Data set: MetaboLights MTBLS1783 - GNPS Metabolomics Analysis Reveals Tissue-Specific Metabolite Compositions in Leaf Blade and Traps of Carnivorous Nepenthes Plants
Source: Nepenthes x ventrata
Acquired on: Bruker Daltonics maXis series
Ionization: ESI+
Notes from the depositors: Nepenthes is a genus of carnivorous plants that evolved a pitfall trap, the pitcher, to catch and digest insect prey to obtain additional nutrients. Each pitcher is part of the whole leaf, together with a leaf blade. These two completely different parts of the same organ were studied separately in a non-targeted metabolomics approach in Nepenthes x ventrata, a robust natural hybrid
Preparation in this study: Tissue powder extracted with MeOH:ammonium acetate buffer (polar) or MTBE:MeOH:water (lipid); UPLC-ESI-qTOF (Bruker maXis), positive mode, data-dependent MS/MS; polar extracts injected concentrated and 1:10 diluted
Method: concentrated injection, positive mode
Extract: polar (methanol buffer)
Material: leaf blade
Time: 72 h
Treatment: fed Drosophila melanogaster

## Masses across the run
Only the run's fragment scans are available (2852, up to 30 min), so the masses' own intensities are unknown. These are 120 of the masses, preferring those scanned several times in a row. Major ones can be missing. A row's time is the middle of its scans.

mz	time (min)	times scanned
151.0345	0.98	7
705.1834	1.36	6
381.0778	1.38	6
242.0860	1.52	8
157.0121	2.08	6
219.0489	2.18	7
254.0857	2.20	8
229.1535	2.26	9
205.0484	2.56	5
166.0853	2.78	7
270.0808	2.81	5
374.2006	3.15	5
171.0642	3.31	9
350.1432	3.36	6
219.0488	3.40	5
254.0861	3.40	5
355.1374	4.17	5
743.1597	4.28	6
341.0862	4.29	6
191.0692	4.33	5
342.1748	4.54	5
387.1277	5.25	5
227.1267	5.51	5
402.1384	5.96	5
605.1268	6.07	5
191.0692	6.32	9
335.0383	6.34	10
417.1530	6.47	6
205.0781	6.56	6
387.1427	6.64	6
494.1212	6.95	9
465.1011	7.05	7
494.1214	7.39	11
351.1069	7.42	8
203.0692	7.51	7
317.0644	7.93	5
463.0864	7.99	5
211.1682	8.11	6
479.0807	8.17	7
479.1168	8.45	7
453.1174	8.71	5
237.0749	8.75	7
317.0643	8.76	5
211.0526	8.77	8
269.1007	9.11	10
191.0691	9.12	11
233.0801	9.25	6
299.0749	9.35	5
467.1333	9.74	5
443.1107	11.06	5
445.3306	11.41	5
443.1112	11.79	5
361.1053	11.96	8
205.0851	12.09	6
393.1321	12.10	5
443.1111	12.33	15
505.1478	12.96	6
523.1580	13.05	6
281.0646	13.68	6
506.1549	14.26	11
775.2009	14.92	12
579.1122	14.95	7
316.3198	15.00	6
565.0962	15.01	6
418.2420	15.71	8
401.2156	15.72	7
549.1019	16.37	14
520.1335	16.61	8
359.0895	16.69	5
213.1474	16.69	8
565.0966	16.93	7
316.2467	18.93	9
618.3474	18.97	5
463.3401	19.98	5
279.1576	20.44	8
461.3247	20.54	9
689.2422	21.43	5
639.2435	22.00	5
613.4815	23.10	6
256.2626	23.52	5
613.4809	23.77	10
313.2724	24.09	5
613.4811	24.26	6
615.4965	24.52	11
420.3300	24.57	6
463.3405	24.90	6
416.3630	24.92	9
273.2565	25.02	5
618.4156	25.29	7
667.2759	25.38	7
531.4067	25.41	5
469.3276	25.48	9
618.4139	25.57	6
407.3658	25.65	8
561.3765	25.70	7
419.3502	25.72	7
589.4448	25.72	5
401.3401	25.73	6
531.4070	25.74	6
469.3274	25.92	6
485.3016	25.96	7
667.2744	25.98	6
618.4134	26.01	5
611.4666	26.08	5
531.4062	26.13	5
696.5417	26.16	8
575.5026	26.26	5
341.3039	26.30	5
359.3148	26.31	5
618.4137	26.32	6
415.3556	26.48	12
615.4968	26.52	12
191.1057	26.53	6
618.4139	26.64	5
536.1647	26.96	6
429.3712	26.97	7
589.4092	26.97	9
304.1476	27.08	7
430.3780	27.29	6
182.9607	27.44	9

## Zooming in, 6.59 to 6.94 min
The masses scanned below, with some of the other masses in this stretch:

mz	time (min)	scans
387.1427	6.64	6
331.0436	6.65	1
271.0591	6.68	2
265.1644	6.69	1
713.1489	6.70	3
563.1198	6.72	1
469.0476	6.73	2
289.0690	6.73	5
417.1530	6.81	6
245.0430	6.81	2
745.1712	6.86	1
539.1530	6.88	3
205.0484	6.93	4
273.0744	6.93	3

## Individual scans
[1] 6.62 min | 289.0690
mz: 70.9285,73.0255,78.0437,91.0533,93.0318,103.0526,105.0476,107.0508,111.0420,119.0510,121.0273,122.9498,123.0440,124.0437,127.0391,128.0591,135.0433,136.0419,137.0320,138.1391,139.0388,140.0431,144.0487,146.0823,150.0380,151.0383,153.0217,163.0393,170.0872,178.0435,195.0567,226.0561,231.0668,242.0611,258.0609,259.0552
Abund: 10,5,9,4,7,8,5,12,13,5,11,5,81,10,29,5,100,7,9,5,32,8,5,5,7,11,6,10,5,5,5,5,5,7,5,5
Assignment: Ion C15H13O6+, likely [M+H]+ of C15H12O6; structure open. Estimated probability 0.89.
Structure candidates for C15H12O6 [M+H]+, most likely first:
- 0.14 O=C1c2cc(O)cc(O)c2OCC1c1ccc(O)c(O)c1
- 0.09 O=C1c2ccc(O)cc2OCC1c1cc(O)c(O)c(O)c1
- 0.06 Dalbergioidin, O=C1c2c(O)cc(O)cc2OCC1c1ccc(O)cc1O
- 0.71 not listed
Assigned peaks:
- 91.0533 C7H7+
- 121.0273 C7H5O2+
- 123.0440 C7H7O2+
- 127.0391 C6H7O3+
- 135.0433 C8H7O2+
- 139.0388 C7H7O3+
- 151.0383 C8H7O3+
- 163.0393 C9H7O3+

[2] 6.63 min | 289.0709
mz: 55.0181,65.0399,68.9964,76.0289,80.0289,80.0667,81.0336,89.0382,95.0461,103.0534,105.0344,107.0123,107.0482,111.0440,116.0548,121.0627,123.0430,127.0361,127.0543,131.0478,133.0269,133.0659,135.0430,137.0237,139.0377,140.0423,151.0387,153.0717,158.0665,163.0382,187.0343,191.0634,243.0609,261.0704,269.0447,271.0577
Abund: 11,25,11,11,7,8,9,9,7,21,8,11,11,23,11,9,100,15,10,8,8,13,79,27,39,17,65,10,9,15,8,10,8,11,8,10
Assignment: The ion is C15H13O6+. This scan alone may not settle the call. Estimated probability 0.92.
Structure candidates, most likely first:
- 0.09 Epigallocatechin, Oc1cc(O)c2c(c1)OC(c1cc(O)c(O)c(O)c1)C(O)C2 as [M+H-H2O]+
- 0.05 O=C1C=CC(C2Oc3cc(O)cc(O)c3CC2O)=CC1=O as [M+H]+
- 0.04 O=C1c2cc(O)cc(O)c2OCC1c1ccc(O)c(O)c1 as [M+H]+
- 0.04 O=C1c2ccc(O)cc2OCC1c1cc(O)c(O)c(O)c1 as [M+H]+
- 0.78 not listed
Assigned peaks:
- 55.0181 C3H3O+
- 68.9964 C3HO2+
- 81.0336 C5H5O+
- 89.0382 C7H5+
- 103.0534 C8H7+
- 107.0482 C7H7O+
- 111.0440 C6H7O2+
- 123.0430 C7H7O2+
- 127.0543 C10H7+
- 131.0478 C9H7O+
- 135.0430 C8H7O2+
- 137.0237 C7H5O3+
- 139.0377 C7H7O3+
- 151.0387 C8H7O3+
- 163.0382 C9H7O3+

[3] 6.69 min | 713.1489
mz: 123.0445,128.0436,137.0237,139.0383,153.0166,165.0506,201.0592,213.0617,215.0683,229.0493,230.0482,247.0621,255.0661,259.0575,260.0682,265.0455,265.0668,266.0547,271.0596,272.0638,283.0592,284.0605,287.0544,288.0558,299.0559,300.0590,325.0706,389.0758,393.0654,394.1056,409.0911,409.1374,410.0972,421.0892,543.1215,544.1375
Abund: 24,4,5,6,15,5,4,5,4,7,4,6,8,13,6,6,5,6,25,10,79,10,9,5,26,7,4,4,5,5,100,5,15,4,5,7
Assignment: Ion C37H29O15+, likely [M+H]+ of C37H28O15; structure open. Estimated probability 0.88.
Assigned peaks:
- 123.0445 C7H7O2+
- 137.0237 C7H5O3+
- 139.0383 C7H7O3+
- 229.0493 C13H9O4+
- 255.0661 C15H11O4+
- 271.0596 C15H11O5+
- 283.0592 C16H11O5+
- 287.0544 C15H11O6+
- 299.0559 C16H11O6+
- 325.0706 C18H13O6+
- 393.0654 C14H17O13+
- 409.0911 C22H17O8+
- 421.0892 C23H17O8+

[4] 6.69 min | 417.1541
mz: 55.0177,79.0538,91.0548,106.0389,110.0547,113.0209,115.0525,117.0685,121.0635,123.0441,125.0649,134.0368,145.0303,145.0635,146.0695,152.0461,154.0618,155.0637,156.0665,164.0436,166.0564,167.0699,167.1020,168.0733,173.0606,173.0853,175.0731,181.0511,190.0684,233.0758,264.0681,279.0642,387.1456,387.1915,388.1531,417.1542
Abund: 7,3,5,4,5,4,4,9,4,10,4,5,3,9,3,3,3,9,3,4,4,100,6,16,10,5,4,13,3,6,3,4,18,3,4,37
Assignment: Ion C22H25O8+, likely [M+H]+ of C22H24O8; structure open. This scan alone may not settle the call. Estimated probability 0.73.
Assigned peaks:
- 55.0177 C3H3O+
- 91.0548 C7H7+
- 123.0441 C7H7O2+
- 145.0635 C10H9O+
- 167.0699 C9H11O3+
- 417.1542 precursor

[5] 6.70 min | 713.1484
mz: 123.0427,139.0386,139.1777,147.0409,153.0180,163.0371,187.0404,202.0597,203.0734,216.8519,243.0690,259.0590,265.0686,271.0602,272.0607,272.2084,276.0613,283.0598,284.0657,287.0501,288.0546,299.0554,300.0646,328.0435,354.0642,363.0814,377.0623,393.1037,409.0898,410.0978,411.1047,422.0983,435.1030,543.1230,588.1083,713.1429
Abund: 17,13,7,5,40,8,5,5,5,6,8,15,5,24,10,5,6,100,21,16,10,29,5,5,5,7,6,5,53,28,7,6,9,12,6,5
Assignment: Ion C37H29O15+, likely [M+H]+ of C37H28O15; structure open. Estimated probability 0.87.
Assigned peaks:
- 139.0386 C7H7O3+
- 153.0180 C7H5O4+
- 259.0590 C14H11O5+
- 265.0686 C13H13O6+
- 271.0602 C15H11O5+
- 283.0598 C16H11O5+
- 299.0554 C16H11O6+
- 409.0898 C22H17O8+
- 410.0978 C22H18O8+•
- 411.1047 C22H19O8+
- 713.1429 precursor

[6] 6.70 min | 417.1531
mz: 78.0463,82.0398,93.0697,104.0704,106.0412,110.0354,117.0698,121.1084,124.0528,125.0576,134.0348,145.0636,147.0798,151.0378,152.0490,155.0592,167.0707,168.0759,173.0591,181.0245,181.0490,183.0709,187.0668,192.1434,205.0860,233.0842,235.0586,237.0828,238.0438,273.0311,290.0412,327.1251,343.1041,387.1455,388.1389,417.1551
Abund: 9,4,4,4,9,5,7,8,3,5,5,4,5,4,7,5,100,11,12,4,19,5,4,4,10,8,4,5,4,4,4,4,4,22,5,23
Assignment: Ion C22H25O8+, likely [M+H]+ of C22H24O8; structure open. This scan alone may not settle the call. Estimated probability 0.73.
Assigned peaks:
- 93.0697 C7H9+
- 117.0698 C9H9+
- 147.0798 C10H11O+
- 167.0707 C9H11O3+
- 173.0591 C11H9O2+
- 181.0490 C9H9O4+
- 205.0860 C12H13O3+
- 387.1455 C21H23O7+
- 417.1551 precursor

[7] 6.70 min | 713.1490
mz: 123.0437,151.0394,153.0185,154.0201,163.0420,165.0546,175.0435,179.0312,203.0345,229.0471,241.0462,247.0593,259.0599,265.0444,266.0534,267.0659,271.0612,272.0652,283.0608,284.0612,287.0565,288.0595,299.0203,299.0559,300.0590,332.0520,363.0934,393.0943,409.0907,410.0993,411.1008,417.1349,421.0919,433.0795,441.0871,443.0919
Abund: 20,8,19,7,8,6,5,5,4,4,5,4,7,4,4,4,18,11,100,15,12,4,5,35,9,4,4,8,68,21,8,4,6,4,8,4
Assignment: Ion C37H29O15+, likely [M+H]+ of C37H28O15; structure open. Estimated probability 0.88.
Assigned peaks:
- 123.0437 C7H7O2+
- 151.0394 C8H7O3+
- 153.0185 C7H5O4+
- 165.0546 C9H9O3+
- 247.0593 C13H11O5+
- 259.0599 C14H11O5+
- 267.0659 C16H11O4+
- 271.0612 C15H11O5+
- 283.0608 C16H11O5+
- 299.0559 C16H11O6+
- 393.0943 C22H17O7+
- 409.0907 C22H17O8+
- 410.0993 C22H18O8+•
- 421.0919 C23H17O8+
- 443.0919 C29H15O5+

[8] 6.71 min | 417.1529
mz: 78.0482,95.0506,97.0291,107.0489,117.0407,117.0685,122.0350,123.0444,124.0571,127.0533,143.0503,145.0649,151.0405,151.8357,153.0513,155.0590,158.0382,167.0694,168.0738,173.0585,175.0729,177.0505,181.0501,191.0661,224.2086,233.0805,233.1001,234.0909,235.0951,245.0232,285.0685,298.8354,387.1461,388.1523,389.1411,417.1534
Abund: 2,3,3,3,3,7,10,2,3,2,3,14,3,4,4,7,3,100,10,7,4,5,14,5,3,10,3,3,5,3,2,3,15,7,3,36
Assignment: The ion is C22H25O8+. Estimated probability 0.99.
Structure candidates for C22H26O9 [M+H-H2O]+, most likely first:
- 0.33 Ciwujiatone, COc1cc(C(=O)C2COC(c3cc(OC)c(O)c(OC)c3)C2CO)cc(OC)c1O
- 0.67 not listed
Assigned peaks:
- 145.0649 C10H9O+
- 167.0694 C9H11O3+
- 173.0585 C11H9O2+
- 181.0501 C9H9O4+
- 233.0805 C13H13O4+
- 235.0951 C13H15O4+
- 417.1534 precursor

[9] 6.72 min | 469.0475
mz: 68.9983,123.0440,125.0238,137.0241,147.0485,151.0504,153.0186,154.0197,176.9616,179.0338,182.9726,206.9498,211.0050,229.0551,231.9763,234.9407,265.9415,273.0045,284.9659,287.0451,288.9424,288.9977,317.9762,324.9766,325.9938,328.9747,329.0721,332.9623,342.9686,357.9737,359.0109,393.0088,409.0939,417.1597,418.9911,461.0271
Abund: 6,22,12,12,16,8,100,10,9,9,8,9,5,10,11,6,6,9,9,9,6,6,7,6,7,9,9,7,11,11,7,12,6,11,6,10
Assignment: Tentative composition C19H19Cl2N4O4S+. Estimated probability 0.58.
Assigned peaks:
- 123.0440 C7H7O2+
- 125.0238 C6H5O3+
- 151.0504 C7H7N2O2+
- 153.0186 C7H5O4+
- 176.9616 C5H3Cl2N2O+
- 234.9407 C5HCl2N4O3+
- 273.0045 C13H6ClN2O3+
- 284.9659 C11H7Cl2N2OS+
- 317.9762 C12H10Cl2NO3S+
- 328.9747 C17H7Cl2O3+
- 357.9737 C17H8Cl2N2OS+•

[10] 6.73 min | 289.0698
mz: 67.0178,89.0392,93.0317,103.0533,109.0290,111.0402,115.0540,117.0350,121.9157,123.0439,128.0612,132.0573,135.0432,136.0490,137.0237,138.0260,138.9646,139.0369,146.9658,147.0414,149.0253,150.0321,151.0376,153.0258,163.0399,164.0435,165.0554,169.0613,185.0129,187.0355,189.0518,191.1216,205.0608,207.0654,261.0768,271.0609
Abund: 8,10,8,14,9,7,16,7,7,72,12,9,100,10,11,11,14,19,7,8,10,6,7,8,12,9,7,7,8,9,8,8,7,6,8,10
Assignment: The ion is C15H13O6+. May be an in-source fragment. Estimated probability 1.00.
Assigned peaks:
- 67.0178 C4H3O+
- 89.0392 C7H5+
- 103.0533 C8H7+
- 109.0290 C6H5O2+
- 115.0540 C9H7+
- 123.0439 C7H7O2+
- 128.0612 C10H8+•
- 135.0432 C8H7O2+
- 137.0237 C7H5O3+
- 151.0376 C8H7O3+
- 207.0654 C11H11O4+
- 261.0768 C14H13O5+
- 271.0609 C15H11O5+

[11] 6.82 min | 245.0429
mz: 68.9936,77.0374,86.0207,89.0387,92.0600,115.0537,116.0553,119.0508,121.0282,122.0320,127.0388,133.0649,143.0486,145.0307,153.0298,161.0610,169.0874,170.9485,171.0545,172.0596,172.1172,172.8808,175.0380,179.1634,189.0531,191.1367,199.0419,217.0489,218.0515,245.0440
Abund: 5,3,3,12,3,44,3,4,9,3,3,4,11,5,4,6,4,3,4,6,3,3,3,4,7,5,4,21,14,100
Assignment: The ion is C13H9O5+. May be an in-source fragment. Estimated probability 0.99.
Assigned peaks:
- 77.0374 C6H5+
- 89.0387 C7H5+
- 115.0537 C9H7+
- 121.0282 C7H5O2+
- 143.0486 C10H7O+
- 175.0380 C10H7O3+
- 189.0531 C11H9O3+
- 217.0489 C12H9O4+
- 245.0440 precursor

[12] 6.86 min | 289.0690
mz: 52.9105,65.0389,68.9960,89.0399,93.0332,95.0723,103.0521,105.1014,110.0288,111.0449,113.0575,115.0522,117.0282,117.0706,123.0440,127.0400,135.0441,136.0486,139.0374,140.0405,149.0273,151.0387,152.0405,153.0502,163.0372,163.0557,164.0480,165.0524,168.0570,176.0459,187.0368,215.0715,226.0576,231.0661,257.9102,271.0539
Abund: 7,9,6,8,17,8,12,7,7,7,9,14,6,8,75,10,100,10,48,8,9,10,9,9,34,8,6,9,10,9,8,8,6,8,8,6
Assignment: Ion C15H13O6+, likely [M+H]+ of C15H12O6; structure open. This scan alone may not settle the call. Estimated probability 0.75.
Structure candidates, most likely first:
- 0.08 O=C1c2ccc(O)cc2OCC1c1cc(O)c(O)c(O)c1 as [M+H]+
- 0.07 Epigallocatechin, Oc1cc(O)c2c(c1)OC(c1cc(O)c(O)c(O)c1)C(O)C2 as [M+H-H2O]+
- 0.04 Oc1ccc2c(c1)OC1c3c(O)cc(O)cc3OC2C1O as [M+H]+
- 0.81 not listed
Assigned peaks:
- 65.0389 C5H5+
- 68.9960 C3HO2+
- 93.0332 C6H5O+
- 117.0706 C9H9+
- 123.0440 C7H7O2+
- 135.0441 C8H7O2+
- 151.0387 C8H7O3+
- 168.0570 C12H8O+•
- 231.0661 C13H11O4+

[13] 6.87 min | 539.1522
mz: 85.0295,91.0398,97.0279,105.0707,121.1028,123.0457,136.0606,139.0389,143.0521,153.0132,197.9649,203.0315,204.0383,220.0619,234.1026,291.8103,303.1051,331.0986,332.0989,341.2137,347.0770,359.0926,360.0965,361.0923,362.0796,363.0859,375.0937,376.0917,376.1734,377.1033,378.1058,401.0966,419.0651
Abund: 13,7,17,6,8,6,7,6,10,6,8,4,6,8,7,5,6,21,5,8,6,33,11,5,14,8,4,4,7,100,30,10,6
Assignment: Tentative composition C28H27O11+. Estimated probability 0.60.
Assigned peaks:
- 91.0398 C3H7O3+
- 97.0279 C5H5O2+
- 139.0389 C7H7O3+
- 303.1051 C13H19O8+
- 347.0770 C17H15O8+
- 359.0926 C22H15O5+
- 361.0923 C18H17O8+
- 362.0796 C21H14O6+•
- 363.0859 C21H15O6+
- 375.0937 C15H19O11+
- 377.1033 C22H17O6+

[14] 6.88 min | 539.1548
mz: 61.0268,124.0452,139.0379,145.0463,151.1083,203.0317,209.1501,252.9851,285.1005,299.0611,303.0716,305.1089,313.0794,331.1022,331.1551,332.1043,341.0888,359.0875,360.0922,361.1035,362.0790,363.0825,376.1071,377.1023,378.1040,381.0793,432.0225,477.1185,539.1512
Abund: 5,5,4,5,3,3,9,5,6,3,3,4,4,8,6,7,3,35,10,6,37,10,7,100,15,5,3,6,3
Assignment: Tentative composition C28H27O11+. This scan alone may not settle the call. Estimated probability 0.75.
Assigned peaks:
- 139.0379 C7H7O3+
- 331.1022 C14H19O9+
- 362.0790 C21H14O6+•
- 377.1023 C22H17O6+
- 381.0793 C17H17O10+
- 477.1185 C26H21O9+
- 539.1512 precursor

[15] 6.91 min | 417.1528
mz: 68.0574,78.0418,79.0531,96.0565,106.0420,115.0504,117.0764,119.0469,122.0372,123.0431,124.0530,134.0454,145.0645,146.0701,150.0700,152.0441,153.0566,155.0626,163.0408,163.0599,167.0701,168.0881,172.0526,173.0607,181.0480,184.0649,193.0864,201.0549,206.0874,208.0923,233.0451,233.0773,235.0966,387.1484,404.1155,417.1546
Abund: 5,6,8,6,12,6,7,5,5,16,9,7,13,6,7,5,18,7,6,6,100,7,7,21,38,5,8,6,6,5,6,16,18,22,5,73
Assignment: Ion C22H25O8+, likely [M+H]+ of C22H24O8; structure open. This scan alone may not settle the call. Estimated probability 0.73.
Assigned peaks:
- 79.0531 C6H7+
- 106.0420 C7H6O+•
- 123.0431 C7H7O2+
- 145.0645 C10H9O+
- 163.0599 C6H11O5+
- 167.0701 C9H11O3+
- 181.0480 C9H9O4+
- 193.0864 C11H13O3+
- 201.0549 C12H9O3+
- 233.0451 C12H9O5+
- 235.0966 C13H15O4+
- 417.1546 precursor

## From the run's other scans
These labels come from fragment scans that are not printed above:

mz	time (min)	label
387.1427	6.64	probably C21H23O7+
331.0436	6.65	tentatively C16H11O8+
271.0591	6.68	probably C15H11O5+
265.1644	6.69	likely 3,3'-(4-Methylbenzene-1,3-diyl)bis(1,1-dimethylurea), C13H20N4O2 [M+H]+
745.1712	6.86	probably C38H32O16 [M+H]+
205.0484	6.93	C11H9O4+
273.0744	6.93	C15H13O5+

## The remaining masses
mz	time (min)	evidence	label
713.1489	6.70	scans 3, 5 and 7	probably C37H28O15 [M+H]+
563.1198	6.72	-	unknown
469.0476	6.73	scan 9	tentatively C19H19Cl2N4O4S+
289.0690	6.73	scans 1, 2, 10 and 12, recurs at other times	probably C15H12O6 [M+H]+ (perhaps background, or a peak's tail)
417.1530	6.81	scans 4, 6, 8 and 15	probably C22H24O8 [M+H]+
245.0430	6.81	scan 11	C13H9O5+
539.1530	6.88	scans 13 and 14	tentatively C28H27O11+